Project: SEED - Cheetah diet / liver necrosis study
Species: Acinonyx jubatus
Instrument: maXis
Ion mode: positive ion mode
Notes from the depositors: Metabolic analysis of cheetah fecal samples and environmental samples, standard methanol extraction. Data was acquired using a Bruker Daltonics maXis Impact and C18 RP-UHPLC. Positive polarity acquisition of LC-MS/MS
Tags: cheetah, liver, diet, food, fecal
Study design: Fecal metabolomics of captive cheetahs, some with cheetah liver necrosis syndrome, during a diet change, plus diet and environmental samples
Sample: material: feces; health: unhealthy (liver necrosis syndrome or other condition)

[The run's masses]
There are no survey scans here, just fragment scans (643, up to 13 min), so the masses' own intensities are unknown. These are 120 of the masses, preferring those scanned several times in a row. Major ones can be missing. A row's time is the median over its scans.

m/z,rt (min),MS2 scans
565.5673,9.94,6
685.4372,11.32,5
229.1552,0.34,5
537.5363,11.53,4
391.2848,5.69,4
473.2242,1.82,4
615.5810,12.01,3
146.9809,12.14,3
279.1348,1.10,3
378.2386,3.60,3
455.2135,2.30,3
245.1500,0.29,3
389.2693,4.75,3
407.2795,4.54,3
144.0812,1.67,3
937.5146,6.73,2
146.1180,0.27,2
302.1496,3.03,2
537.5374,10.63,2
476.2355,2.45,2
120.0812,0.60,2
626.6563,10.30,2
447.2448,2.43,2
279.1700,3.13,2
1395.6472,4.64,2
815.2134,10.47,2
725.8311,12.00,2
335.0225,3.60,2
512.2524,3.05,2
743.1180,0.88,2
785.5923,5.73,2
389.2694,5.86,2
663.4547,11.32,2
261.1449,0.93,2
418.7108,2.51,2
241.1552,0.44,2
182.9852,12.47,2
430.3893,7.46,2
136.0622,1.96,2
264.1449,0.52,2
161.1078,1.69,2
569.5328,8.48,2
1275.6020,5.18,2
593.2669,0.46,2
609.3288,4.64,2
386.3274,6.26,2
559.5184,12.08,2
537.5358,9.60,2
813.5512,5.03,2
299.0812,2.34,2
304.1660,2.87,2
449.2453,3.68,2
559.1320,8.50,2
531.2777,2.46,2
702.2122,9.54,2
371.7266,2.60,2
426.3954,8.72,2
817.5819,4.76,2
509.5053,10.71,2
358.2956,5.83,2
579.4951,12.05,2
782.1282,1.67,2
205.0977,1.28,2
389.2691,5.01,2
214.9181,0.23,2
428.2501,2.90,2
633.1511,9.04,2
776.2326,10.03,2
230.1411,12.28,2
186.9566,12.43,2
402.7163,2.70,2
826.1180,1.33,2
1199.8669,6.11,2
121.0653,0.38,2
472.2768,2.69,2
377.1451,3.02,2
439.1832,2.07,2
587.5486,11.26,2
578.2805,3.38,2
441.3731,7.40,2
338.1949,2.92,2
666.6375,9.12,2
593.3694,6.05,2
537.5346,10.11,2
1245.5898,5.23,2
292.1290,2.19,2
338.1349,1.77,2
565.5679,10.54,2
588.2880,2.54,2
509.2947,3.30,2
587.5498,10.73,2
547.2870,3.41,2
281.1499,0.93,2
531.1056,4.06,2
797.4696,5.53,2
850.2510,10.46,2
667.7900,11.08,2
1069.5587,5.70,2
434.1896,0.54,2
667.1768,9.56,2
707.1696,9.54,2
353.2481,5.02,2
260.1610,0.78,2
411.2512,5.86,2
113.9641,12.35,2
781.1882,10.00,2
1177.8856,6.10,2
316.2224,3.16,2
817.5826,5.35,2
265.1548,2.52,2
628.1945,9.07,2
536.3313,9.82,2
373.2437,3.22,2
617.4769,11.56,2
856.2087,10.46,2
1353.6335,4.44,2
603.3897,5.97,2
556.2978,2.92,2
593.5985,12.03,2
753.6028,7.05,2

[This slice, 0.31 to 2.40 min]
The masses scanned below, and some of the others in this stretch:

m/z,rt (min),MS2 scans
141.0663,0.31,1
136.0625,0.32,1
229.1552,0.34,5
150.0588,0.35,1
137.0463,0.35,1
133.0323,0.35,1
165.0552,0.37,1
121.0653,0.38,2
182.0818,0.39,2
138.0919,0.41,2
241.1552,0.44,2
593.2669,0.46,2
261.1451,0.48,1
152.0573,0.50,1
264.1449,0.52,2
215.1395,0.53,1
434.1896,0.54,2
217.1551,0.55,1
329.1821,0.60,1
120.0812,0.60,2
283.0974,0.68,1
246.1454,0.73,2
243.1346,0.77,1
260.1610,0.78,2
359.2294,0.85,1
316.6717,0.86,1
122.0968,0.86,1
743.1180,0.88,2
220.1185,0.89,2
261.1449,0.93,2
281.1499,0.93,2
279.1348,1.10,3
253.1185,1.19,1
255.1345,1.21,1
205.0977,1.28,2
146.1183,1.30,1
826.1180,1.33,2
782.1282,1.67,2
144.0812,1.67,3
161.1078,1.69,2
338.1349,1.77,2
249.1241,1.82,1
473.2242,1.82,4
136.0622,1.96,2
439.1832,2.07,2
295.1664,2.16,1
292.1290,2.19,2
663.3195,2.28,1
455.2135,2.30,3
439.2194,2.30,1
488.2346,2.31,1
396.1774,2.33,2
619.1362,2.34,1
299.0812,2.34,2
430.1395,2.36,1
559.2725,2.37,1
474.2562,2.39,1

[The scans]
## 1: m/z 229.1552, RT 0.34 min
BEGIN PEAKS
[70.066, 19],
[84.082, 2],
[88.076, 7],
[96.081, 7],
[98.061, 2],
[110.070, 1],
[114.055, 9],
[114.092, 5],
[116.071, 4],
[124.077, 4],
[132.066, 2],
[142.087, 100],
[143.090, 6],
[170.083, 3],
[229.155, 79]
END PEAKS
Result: Tentatively Tmap, CC(C(=O)N1CCCC1C(=O)[O-])[N+](C)(C)C (C11H21N2O3, [M]+). Estimated probability 0.68.
Peak assignments:
- m/z 70.066 C4H8N+
- m/z 88.076 C4H10NO+
- m/z 96.081 C6H10N+
- m/z 114.055 C5H8NO2+
- m/z 114.092 C6H12NO+
- m/z 142.087 C7H12NO2+ loss of C4H9NO
- m/z 229.155 C11H21N2O3+ precursor
Ranked candidates:
- 68% Tmap, CC(C(=O)N1CCCC1C(=O)[O-])[N+](C)(C)C as [M]+
- 3% C[N+](C)(C)CCC(=O)N1CCCC1C(=O)O as [M]+ (in silico)
- 29% other

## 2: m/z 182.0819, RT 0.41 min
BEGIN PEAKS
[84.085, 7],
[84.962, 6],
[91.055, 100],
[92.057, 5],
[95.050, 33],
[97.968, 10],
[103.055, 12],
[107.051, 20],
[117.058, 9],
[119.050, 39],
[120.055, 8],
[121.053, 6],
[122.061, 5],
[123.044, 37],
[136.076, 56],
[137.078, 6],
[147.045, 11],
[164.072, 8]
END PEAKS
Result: [M+H]+ of C9H11NO3, probably Tyrosine, NC(Cc1ccc(O)cc1)C(=O)O. Estimated probability 0.88. Class: Carboxylic acids and derivatives.
Peak assignments:
- m/z 91.055 C7H7+ benzyl/tropylium
- m/z 95.050 C6H7O+ loss of C3H5NO2
- m/z 103.055 C8H7+ loss of CH5NO3
- m/z 119.050 C8H7O+ loss of CH5NO2
- m/z 122.061 C7H8NO+ loss of C2H4O2
- m/z 123.044 C7H7O2+ loss of C2H5NO
- m/z 136.076 C8H10NO+ tyrosine immonium
- m/z 147.045 C9H7O2+ loss of H2O + NH3
- m/z 164.072 C9H10NO2+ loss of H2O
Ranked candidates for C9H11NO3 [M+H]+:
- 88% Tyrosine, NC(Cc1ccc(O)cc1)C(=O)O
- 12% other

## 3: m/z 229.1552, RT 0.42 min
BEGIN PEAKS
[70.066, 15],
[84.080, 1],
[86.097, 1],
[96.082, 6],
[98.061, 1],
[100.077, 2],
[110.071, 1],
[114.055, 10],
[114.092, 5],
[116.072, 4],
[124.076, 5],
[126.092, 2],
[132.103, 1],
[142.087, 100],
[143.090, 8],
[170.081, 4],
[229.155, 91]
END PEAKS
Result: Tentatively Tmap, CC(C(=O)N1CCCC1C(=O)[O-])[N+](C)(C)C (C11H21N2O3, [M]+). Estimated probability 0.69.
Peak assignments:
- m/z 70.066 C4H8N+
- m/z 114.055 C5H8NO2+
- m/z 114.092 C6H12NO+
- m/z 124.076 C7H10NO+
- m/z 142.087 C7H12NO2+ loss of C4H9NO
- m/z 229.155 C11H21N2O3+ precursor
Ranked candidates:
- 69% Tmap, CC(C(=O)N1CCCC1C(=O)[O-])[N+](C)(C)C as [M]+
- 3% C[N+](C)(C)CCC(=O)N1CCCC1C(=O)O as [M]+ (in silico)
- 28% other

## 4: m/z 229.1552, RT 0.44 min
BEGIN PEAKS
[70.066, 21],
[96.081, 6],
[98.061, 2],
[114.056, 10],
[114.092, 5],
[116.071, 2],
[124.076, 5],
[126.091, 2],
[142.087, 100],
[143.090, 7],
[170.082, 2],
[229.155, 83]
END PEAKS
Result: Tentatively Tmap, CC(C(=O)N1CCCC1C(=O)[O-])[N+](C)(C)C (C11H21N2O3, [M]+). Estimated probability 0.69.
Peak assignments:
- m/z 70.066 C4H8N+
- m/z 96.081 C6H10N+
- m/z 114.056 C5H8NO2+
- m/z 114.092 C6H12NO+
- m/z 124.076 C7H10NO+
- m/z 142.087 C7H12NO2+ loss of C4H9NO
- m/z 229.155 C11H21N2O3+ precursor
Ranked candidates:
- 69% Tmap, CC(C(=O)N1CCCC1C(=O)[O-])[N+](C)(C)C as [M]+
- 3% C[N+](C)(C)CCC(=O)N1CCCC1C(=O)O as [M]+ (in silico)
- 28% other

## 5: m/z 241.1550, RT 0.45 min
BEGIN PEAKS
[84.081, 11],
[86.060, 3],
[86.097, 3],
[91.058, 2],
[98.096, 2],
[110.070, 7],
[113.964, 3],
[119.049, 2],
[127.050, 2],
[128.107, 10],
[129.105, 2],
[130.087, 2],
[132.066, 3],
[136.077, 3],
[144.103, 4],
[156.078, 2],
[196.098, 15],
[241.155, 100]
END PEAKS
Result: Tentative composition C12H21N2O3+. Estimated probability 0.80.
Peak assignments:
- m/z 84.081 C5H10N+
- m/z 86.060 C4H8NO+
- m/z 86.097 C5H12N+
- m/z 98.096 C6H12N+
- m/z 119.049 C8H7O+
- m/z 127.050 C5H7N2O2+
- m/z 128.107 C7H14NO+
- m/z 130.087 C6H12NO2+
- m/z 132.066 C5H10NO3+
- m/z 136.077 C8H10NO+
- m/z 144.103 C7H14NO2+ loss of C5H7NO
- m/z 196.098 C10H14NO3+ loss of C2H7N
- m/z 241.155 C12H21N2O3+ precursor

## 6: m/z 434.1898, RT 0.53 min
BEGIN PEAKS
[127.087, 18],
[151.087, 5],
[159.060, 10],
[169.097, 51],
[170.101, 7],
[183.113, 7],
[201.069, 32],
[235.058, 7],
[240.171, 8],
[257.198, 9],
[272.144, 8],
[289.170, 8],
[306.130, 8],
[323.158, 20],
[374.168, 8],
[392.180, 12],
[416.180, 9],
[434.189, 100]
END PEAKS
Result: C17H32N5O4S2+; most likely C17H31N5O4S2 as [M+H]+. No structure assigned. Estimated probability 0.85. Class: Carboxylic acids and derivatives.
Peak assignments:
- m/z 127.087 C6H11N2O+
- m/z 151.087 C8H11N2O+
- m/z 159.060 C6H11N2OS+
- m/z 169.097 C8H13N2O2+
- m/z 183.113 C9H15N2O2+
- m/z 240.171 C12H22N3O2+
- m/z 257.198 C12H25N4O2+
- m/z 272.144 C12H22N3O2S+
- m/z 289.170 C12H25N4O2S+
- m/z 306.130 C12H24N3O2S2+
- m/z 323.158 C12H27N4O2S2+
- m/z 374.168 C15H28N5O2S2+ loss of C2H4O2
- m/z 392.180 C15H30N5O3S2+ loss of C2H2O
- m/z 416.180 C17H30N5O3S2+ loss of H2O
- m/z 434.189 C17H32N5O4S2+ precursor

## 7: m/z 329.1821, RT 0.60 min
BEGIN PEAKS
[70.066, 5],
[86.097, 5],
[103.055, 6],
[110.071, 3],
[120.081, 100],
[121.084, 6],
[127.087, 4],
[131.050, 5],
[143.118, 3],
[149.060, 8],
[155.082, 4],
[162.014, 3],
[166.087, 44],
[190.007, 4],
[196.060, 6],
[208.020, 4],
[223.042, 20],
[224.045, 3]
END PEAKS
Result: C14H25N4O5+; most likely C14H24N4O5 as [M+H]+. No structure assigned. Estimated probability 0.89. Class: Polypeptides. This scan alone may not settle the call.
Peak assignments:
- m/z 70.066 C4H8N+
- m/z 86.097 C5H12N+
- m/z 103.055 C8H7+
- m/z 120.081 C8H10N+
- m/z 127.087 C6H11N2O+
- m/z 131.050 C9H7O+
- m/z 149.060 C9H9O2+
- m/z 166.087 C9H12NO2+
Ranked candidates for C14H24N4O5 [M+H]+:
- 18% CC(C)C(NC(=O)CNC(=O)C1CCCN1)C(=O)NCC(=O)O (in silico)
- 82% other

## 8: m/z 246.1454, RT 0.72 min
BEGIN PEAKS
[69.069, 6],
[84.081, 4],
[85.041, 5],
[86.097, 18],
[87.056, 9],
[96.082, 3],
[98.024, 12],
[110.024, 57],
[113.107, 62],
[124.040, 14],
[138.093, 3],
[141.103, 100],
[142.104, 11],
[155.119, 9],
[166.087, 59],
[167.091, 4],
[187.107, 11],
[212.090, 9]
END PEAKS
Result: [M+H]+ of C10H19N3O4; a weak lead is Asn-Leu, CC(C)CC(NC(=O)C(N)CC(N)=O)C(=O)O or something close to it. Estimated probability 0.65. Class: Carboxylic acids and derivatives.
Peak assignments:
- m/z 69.069 C5H9+
- m/z 84.081 C5H10N+
- m/z 85.041 C3H5N2O+
- m/z 86.097 C5H12N+
- m/z 87.056 C3H7N2O+
- m/z 98.024 C4H4NO2+
- m/z 110.024 C5H4NO2+
- m/z 113.107 C6H13N2+
- m/z 124.040 C6H6NO2+
- m/z 141.103 C7H13N2O+
- m/z 155.119 C8H15N2O+ loss of C2H5NO3
- m/z 166.087 C9H12NO2+

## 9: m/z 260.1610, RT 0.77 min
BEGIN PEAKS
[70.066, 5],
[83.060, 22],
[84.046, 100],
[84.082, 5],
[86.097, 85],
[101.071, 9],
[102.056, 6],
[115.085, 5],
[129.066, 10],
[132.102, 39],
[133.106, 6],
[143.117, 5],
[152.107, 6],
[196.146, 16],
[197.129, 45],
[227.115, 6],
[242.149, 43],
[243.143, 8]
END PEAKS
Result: [M+H]+ of C11H21N3O4; a weak lead is Gln-Leu, CC(C)CC(NC(=O)C(N)CCC(N)=O)C(=O)O or something close to it. Estimated probability 0.54. Class: Carboxylic acids and derivatives.
Peak assignments:
- m/z 70.066 C4H8N+
- m/z 83.060 C4H7N2+
- m/z 84.046 C4H6NO+
- m/z 84.082 C5H10N+
- m/z 86.097 C5H12N+
- m/z 101.071 C4H9N2O+
- m/z 102.056 C4H8NO2+
- m/z 129.066 C5H9N2O2+
- m/z 132.102 C6H14NO2+
- m/z 152.107 C9H14NO+
- m/z 196.146 C10H18N3O+ loss of CH2O2 + H2O
- m/z 197.129 C10H17N2O2+ loss of CH5NO2

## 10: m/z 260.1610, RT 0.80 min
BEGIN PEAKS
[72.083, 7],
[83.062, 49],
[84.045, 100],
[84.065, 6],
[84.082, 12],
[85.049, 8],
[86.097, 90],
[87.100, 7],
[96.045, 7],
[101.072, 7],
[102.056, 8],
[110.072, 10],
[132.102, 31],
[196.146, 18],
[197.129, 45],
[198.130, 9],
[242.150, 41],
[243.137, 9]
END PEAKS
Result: [M+H]+ of C11H21N3O4; a weak lead is Gln-Leu, CC(C)CC(NC(=O)C(N)CCC(N)=O)C(=O)O or something close to it. Estimated probability 0.54. Class: Carboxylic acids and derivatives.
Peak assignments:
- m/z 84.045 C4H6NO+
- m/z 84.082 C5H10N+
- m/z 86.097 C5H12N+
- m/z 96.045 C5H6NO+
- m/z 102.056 C4H8NO2+
- m/z 110.072 C5H8N3+
- m/z 132.102 C6H14NO2+
- m/z 197.129 C10H17N2O2+ loss of CH5NO2
- m/z 242.150 C11H20N3O3+ loss of H2O

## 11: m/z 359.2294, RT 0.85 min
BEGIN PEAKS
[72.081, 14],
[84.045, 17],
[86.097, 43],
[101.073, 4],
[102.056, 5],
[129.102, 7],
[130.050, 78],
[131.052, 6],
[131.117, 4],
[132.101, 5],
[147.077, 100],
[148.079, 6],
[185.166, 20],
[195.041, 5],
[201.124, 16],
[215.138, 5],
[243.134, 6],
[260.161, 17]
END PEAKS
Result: [M+H]+ of C16H30N4O5; a weak lead is Val-Ile-Gln, CCC(C)C(NC(=O)C(N)C(C)C)C(=O)NC(CCC(N)=O)C(=O)O or something close to it. Estimated probability 0.50. Class: Polypeptides.
Peak assignments:
- m/z 72.081 C4H10N+
- m/z 84.045 C4H6NO+
- m/z 86.097 C5H12N+
- m/z 102.056 C4H8NO2+
- m/z 129.102 C6H13N2O+
- m/z 130.050 C5H8NO3+
- m/z 147.077 C5H11N2O3+
- m/z 185.166 C10H21N2O+
- m/z 195.041 C8H7N2O4+
- m/z 201.124 C9H17N2O3+
- m/z 243.134 C11H19N2O4+
- m/z 260.161 C11H22N3O4+ loss of C5H9NO

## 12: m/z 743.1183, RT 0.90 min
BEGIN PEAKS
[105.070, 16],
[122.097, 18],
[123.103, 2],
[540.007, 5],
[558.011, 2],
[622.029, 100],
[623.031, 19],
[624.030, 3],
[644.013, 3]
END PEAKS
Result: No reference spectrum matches. Formula: undetermined. By mass alone: 122.097 C8H12N+, 105.070 C8H9+.

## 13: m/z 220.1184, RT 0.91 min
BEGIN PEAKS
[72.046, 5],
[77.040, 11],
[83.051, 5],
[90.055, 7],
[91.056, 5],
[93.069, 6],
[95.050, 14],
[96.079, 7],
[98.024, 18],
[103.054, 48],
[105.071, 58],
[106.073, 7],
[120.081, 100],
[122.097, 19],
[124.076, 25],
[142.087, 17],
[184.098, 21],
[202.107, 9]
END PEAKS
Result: [M+H]+ of C9H17NO5, probably pantothenic acid, CC(C)(CO)C(O)C(=O)NCCC(=O)O. Estimated probability 0.75.
Peak assignments:
- m/z 72.046 C3H6NO+
- m/z 77.040 C6H5+
- m/z 90.055 C3H8NO2+
- m/z 95.050 C6H7O+
- m/z 98.024 C4H4NO2+
- m/z 103.054 C8H7+
- m/z 105.071 C8H9+
- m/z 120.081 C8H10N+
- m/z 122.097 C8H12N+
- m/z 124.076 C7H10NO+
- m/z 142.087 C7H12NO2+ loss of C2H6O3
- m/z 184.098 C9H14NO3+ loss of 2 H2O
Ranked candidates for C9H17NO5 [M+H]+:
- 75% pantothenic acid, CC(C)(CO)C(O)C(=O)NCCC(=O)O
- 25% other

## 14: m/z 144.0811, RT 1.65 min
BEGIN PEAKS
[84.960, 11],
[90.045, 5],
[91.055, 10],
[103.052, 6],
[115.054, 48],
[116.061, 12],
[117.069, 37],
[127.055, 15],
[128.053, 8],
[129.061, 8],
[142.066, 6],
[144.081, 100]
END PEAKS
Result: Composition C10H10N+; not identified further. This scan alone may not settle the call.

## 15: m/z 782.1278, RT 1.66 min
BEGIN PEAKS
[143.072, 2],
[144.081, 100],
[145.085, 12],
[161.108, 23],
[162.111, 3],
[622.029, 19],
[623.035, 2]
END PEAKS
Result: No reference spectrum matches. Formula: undetermined. By mass alone: 161.108 C10H13N2+, 144.081 C10H10N+.

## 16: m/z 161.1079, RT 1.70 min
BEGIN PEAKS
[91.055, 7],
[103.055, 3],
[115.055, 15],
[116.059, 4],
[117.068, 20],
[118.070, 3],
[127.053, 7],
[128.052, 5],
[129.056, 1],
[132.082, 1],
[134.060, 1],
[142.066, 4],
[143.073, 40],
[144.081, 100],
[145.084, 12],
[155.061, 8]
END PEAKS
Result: [M+H]+ of C10H12N2, probably Tryptamine, NCCc1c[nH]c2ccccc12. Estimated probability 0.83. Class: Indoles and derivatives.
Peak assignments:
- m/z 91.055 C7H7+ loss of C3H6N2
- m/z 115.055 C9H7+ loss of CH6N2
- m/z 143.073 C10H9N+•
- m/z 144.081 C10H10N+ loss of NH3
Ranked candidates for C10H12N2 [M+H]+:
- 83% Tryptamine, NCCc1c[nH]c2ccccc12
- 17% other

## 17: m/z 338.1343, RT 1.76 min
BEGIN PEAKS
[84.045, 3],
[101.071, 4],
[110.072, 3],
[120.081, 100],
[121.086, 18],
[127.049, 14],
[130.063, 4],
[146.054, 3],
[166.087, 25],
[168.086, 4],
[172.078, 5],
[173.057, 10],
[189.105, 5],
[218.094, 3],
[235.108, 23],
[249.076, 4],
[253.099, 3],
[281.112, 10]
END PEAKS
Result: [M+H]+ of C15H19N3O6; a weak lead is Gly-Asp-Phe, NCC(=O)NC(CC(=O)O)C(=O)NC(Cc1ccccc1)C(=O)O or something close to it. Estimated probability 0.52.
Peak assignments:
- m/z 120.081 C8H10N+
- m/z 166.087 C9H12NO2+
- m/z 173.057 C6H9N2O4+
- m/z 235.108 C12H15N2O3+
Ranked candidates for C15H19N3O6 [M+H]+:
- 37% Gly-Asp-Phe, NCC(=O)NC(CC(=O)O)C(=O)NC(Cc1ccccc1)C(=O)O
- 63% other

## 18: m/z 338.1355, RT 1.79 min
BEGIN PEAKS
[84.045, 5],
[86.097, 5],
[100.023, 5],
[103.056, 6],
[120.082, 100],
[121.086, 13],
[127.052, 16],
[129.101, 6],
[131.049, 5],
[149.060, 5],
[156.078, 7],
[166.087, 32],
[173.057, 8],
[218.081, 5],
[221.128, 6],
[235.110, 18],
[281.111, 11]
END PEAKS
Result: [M+H]+ of C15H19N3O6; a weak lead is Gly-Asp-Phe, NCC(=O)NC(CC(=O)O)C(=O)NC(Cc1ccccc1)C(=O)O or something close to it. Estimated probability 0.52.
Peak assignments:
- m/z 84.045 C4H6NO+
- m/z 86.097 C5H12N+
- m/z 120.082 C8H10N+
- m/z 131.049 C9H7O+
- m/z 149.060 C9H9O2+
- m/z 156.078 C6H10N3O2+
- m/z 166.087 C9H12NO2+
- m/z 173.057 C6H9N2O4+
Ranked candidates for C15H19N3O6 [M+H]+:
- 36% Gly-Asp-Phe, NCC(=O)NC(CC(=O)O)C(=O)NC(Cc1ccccc1)C(=O)O
- 64% other

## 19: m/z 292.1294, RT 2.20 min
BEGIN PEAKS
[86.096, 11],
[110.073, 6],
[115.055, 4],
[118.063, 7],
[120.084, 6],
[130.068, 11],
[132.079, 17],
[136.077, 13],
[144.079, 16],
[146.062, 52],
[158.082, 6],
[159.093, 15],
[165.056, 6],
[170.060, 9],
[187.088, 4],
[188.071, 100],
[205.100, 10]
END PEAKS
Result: [M+H]+ of C14H17N3O4; a weak lead is NC(CO)C(=O)NC(Cc1c[nH]c2ccccc12)C(=O)O or something close to it. Estimated probability 0.57. Class: Carboxylic acids and derivatives.
Peak assignments:
- m/z 115.055 C9H7+
- m/z 136.077 C8H10NO+
- m/z 158.082 C7H12NO3+
- m/z 165.056 C9H9O3+
- m/z 170.060 C11H8NO+
- m/z 187.088 C11H11N2O+
- m/z 188.071 C11H10NO2+

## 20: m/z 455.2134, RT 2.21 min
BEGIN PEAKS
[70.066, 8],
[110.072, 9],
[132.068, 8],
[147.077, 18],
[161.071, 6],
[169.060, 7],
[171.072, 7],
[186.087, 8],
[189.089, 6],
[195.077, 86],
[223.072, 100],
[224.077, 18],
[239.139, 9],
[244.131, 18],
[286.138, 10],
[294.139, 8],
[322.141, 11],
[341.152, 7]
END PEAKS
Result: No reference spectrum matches. Formula: undetermined. By mass alone: 70.066 C4H8N+.

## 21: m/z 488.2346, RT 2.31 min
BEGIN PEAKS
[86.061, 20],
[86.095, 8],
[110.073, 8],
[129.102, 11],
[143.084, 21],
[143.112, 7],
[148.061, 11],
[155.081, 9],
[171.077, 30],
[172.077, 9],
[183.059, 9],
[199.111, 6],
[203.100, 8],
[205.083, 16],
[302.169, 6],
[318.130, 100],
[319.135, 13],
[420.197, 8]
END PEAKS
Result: [M+H]+ of C20H33N5O9; a weak lead is CC(C)CC(NC(=O)CN)C(=O)N1CC(O)CC1C(=O)NCC(=O)NC(CCC(=O)O)C(=O)O or something close to it. Estimated probability 0.51.
Peak assignments:
- m/z 148.061 C5H10NO4+
- m/z 171.077 C7H11N2O3+
- m/z 205.083 C7H13N2O5+
- m/z 302.169 C8H24N5O7+
- m/z 318.130 C12H20N3O7+
- m/z 420.197 C17H30N3O9+ loss of C3H4N2
Ranked candidates for C20H33N5O9 [M+H]+:
- 22% CC(C)CC(NC(=O)CN)C(=O)N1CC(O)CC1C(=O)NCC(=O)NC(CCC(=O)O)C(=O)O
- 4% CCC(C)C(NC(=O)CN)C(=O)N1CC(O)CC1C(=O)NCC(=O)NC(CCC(=O)O)C(=O)O (in silico)
- 74% other

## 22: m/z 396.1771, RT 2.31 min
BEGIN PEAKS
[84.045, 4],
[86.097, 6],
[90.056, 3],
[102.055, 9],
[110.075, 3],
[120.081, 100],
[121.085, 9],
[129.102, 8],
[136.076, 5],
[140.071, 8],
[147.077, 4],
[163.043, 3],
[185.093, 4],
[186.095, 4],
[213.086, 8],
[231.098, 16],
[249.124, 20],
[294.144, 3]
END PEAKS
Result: [M+H]+ of C18H25N3O7; a weak lead is Phe-Glu-Thr, CC(O)C(NC(=O)C(CCC(=O)O)NC(=O)C(N)Cc1ccccc1)C(=O)O or something close to it. Estimated probability 0.52.
Peak assignments:
- m/z 86.097 C5H12N+
- m/z 102.055 C4H8NO2+
- m/z 120.081 C8H10N+
- m/z 129.102 C6H13N2O+
- m/z 136.076 C8H10NO+
- m/z 140.071 C7H10NO2+
- m/z 147.077 C5H11N2O3+
- m/z 231.098 C9H15N2O5+
- m/z 249.124 C13H17N2O3+
Ranked candidates for C18H25N3O7 [M+H]+:
- 30% Phe-Glu-Thr, CC(O)C(NC(=O)C(CCC(=O)O)NC(=O)C(N)Cc1ccccc1)C(=O)O
- 20% Glu-Phe-Thr, CC(O)C(NC(=O)C(Cc1ccccc1)NC(=O)C(N)CCC(=O)O)C(=O)O
- 50% other

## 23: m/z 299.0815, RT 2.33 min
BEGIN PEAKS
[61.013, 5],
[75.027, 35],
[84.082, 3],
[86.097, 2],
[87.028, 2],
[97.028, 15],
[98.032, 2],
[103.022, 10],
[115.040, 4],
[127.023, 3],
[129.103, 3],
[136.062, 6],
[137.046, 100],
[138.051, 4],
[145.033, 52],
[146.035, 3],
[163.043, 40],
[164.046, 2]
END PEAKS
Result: Neutral formula C11H14N4O4S ([M+H]+); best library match 5'-Methylthioinosine, SMILES CSCC1OC(n2cnc3c(=O)[nH]cnc32)C(O)C1O. Class: 5-deoxyribonucleosides.
Peak assignments:
- m/z 75.027 C3H7S+
- m/z 97.028 C5H5O2+
- m/z 103.022 C4H7OS+
- m/z 115.040 C5H7O3+
- m/z 137.046 C5H5N4O+
- m/z 145.033 C6H9O2S+
- m/z 163.043 C6H11O3S+

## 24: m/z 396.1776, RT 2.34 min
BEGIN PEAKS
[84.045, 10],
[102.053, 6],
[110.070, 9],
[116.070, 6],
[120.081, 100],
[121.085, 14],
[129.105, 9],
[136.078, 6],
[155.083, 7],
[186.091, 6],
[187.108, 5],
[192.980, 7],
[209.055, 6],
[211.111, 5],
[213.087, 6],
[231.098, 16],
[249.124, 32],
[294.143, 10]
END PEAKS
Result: [M+H]+ of C18H25N3O7; a weak lead is Phe-Glu-Thr, CC(O)C(NC(=O)C(CCC(=O)O)NC(=O)C(N)Cc1ccccc1)C(=O)O or something close to it. Estimated probability 0.52.
Peak assignments:
- m/z 84.045 C4H6NO+
- m/z 120.081 C8H10N+
- m/z 155.083 C7H11N2O2+
- m/z 186.091 C12H12NO+
- m/z 187.108 C8H15N2O3+
- m/z 213.087 C9H13N2O4+
- m/z 231.098 C9H15N2O5+
- m/z 249.124 C13H17N2O3+
Ranked candidates for C18H25N3O7 [M+H]+:
- 29% Phe-Glu-Thr, CC(O)C(NC(=O)C(CCC(=O)O)NC(=O)C(N)Cc1ccccc1)C(=O)O
- 20% Glu-Phe-Thr, CC(O)C(NC(=O)C(Cc1ccccc1)NC(=O)C(N)CCC(=O)O)C(=O)O
- 51% other

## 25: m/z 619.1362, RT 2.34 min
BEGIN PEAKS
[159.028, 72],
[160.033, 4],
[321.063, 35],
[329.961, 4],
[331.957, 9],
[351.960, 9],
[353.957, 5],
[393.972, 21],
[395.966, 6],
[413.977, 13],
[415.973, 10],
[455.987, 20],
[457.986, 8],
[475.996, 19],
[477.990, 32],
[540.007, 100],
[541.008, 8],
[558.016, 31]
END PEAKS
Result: Appears at about the same time as scan 23, and together they fit one molecule, C11H14N4O4S, as [M+H]+ there and [2M+Na]+ here. The ion is then C22H28N8NaO8S2+.
Peak assignments:
- m/z 455.987 C10H9N8NaO8S2+•
- m/z 475.996 C15H11N5NaO8S2+

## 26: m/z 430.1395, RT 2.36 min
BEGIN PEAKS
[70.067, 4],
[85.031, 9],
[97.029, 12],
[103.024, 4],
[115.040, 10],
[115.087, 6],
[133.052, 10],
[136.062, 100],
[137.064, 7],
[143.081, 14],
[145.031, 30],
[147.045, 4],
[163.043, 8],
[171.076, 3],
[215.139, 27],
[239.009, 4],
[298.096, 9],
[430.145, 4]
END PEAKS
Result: C16H24N5O7S+; most likely C16H23N5O7S as [M+H]+. No structure assigned. This scan alone may not settle the call. Estimated probability 0.72.
Peak assignments:
- m/z 97.029 C5H5O2+
- m/z 115.040 C5H7O3+
- m/z 115.087 C5H11N2O+
- m/z 133.052 C6H5N4+
- m/z 136.062 C5H6N5+
- m/z 143.081 C6H11N2O2+
- m/z 145.031 C6H9O2S+
- m/z 163.043 C6H11O3S+
- m/z 215.139 C10H19N2O3+
- m/z 430.145 C16H24N5O7S+ precursor
Ranked candidates for C16H23N5O7S [M+H]+:
- 14% CSCC1OC(n2cnc3c(NC4OC(CO)C(O)C4O)ncnc32)C(O)C1O (in silico)
- 86% other

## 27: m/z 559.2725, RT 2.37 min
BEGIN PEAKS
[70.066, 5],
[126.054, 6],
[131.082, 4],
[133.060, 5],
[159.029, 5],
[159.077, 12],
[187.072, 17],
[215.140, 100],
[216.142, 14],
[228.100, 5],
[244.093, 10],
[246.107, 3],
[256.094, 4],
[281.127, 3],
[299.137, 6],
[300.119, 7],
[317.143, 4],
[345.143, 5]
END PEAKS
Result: C23H39N6O10+; most likely C23H38N6O10 as [M+H]+. No structure assigned. Estimated probability 0.89. Class: Polypeptides.
Peak assignments:
- m/z 70.066 C4H8N+
- m/z 159.029 C6H7O5+
- m/z 159.077 C6H11N2O3+
- m/z 215.140 C10H19N2O3+
- m/z 228.100 C9H14N3O4+
- m/z 244.093 C9H14N3O5+
- m/z 300.119 C12H18N3O6+

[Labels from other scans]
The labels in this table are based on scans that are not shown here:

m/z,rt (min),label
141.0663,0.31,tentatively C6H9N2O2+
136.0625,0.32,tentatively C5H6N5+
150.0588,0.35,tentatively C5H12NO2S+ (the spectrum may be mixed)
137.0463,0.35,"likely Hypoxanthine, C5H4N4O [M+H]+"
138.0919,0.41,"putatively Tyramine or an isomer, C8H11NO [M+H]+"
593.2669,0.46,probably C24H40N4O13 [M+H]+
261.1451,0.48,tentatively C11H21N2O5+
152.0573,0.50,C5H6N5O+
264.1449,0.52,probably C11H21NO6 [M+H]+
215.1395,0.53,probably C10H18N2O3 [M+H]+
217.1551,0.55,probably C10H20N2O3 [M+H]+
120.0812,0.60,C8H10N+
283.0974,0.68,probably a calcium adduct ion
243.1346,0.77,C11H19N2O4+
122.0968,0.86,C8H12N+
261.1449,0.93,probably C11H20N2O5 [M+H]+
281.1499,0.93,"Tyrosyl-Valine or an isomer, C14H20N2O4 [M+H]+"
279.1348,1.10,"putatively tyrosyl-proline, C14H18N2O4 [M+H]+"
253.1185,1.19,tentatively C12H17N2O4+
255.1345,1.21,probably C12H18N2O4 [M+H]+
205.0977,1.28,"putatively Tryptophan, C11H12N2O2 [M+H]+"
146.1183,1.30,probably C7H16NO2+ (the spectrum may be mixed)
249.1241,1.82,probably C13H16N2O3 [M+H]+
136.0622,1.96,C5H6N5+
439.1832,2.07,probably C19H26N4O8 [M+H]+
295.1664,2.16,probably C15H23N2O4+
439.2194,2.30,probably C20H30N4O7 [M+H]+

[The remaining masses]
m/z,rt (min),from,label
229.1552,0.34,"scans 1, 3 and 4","tentatively Tmap, C11H21N2O3 [M]+"
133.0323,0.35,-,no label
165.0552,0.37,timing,probably [M+H-NH3]+ of the molecule that gives 182.0818 (likely Tyrosine)
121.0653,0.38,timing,probably [M+H-NH3]+ of the molecule that gives 138.0919 (putatively Tyramine or an isomer)
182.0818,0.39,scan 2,"likely Tyrosine, C9H11NO3 [M+H]+"
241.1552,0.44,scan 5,tentatively C12H21N2O3+
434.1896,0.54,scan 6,probably C17H31N5O4S2 [M+H]+
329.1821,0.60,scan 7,probably C14H24N4O5 [M+H]+
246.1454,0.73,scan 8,"tentatively Asn-Leu or an isomer, C10H19N3O4 [M+H]+"
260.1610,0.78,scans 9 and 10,"tentatively Gln-Leu or an isomer, C11H21N3O4 [M+H]+"
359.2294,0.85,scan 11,"tentatively Val-Ile-Gln or an isomer, C16H30N4O5 [M+H]+"
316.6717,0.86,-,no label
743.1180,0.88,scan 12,no label
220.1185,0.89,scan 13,"likely pantothenic acid, C9H17NO5 [M+H]+"
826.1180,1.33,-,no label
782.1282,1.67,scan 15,no label
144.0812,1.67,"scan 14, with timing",probably [M+H-NH3]+ of the molecule that gives 161.1078 (likely Tryptamine)
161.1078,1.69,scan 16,"likely Tryptamine, C10H12N2 [M+H]+"
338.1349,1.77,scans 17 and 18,"tentatively Gly-Asp-Phe or an isomer, C15H19N3O6 [M+H]+"
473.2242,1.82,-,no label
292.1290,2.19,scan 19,"tentatively NC(CO)C(=O)NC(Cc1c[nH]c2ccccc12)C(=O)O or an isomer, C14H17N3O4 [M+H]+"
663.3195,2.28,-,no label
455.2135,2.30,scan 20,no label
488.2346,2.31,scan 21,"tentatively CC(C)CC(NC(=O)CN)C(=O)N1CC(O)CC1C(=O)NCC(=O)NC(CCC(=O)O)C(=O)O or an isomer, C20H33N5O9 [M+H]+"
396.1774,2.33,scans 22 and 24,"tentatively Phe-Glu-Thr or an isomer, C18H25N3O7 [M+H]+"
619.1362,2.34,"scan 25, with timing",probably [2M+Na]+ of the molecule that gives 299.0812 (putatively 5'-Methylthioinosine)
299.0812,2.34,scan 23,"putatively 5'-Methylthioinosine, C11H14N4O4S [M+H]+"
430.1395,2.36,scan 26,probably C16H23N5O7S [M+H]+
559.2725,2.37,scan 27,probably C23H38N6O10 [M+H]+
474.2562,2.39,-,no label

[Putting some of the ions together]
- At 0.39 min, 2 masses probably come from one molecule, likely Tyrosine (C9H11NO3): 182.0818 [M+H]+ and 165.0552 [M+H-NH3]+.
- At 0.41 min, 2 masses probably come from one molecule, putatively Tyramine or an isomer (C8H11NO): 138.0919 [M+H]+ and 121.0653 [M+H-NH3]+.
- At 1.69 min, 2 masses probably come from one molecule, likely Tryptamine (C10H12N2): 161.1078 [M+H]+ and 144.0812 [M+H-NH3]+.
- At 2.34 min, 2 masses probably come from one molecule, putatively 5'-Methylthioinosine (C11H14N4O4S): 299.0812 [M+H]+ and 619.1362 [2M+Na]+.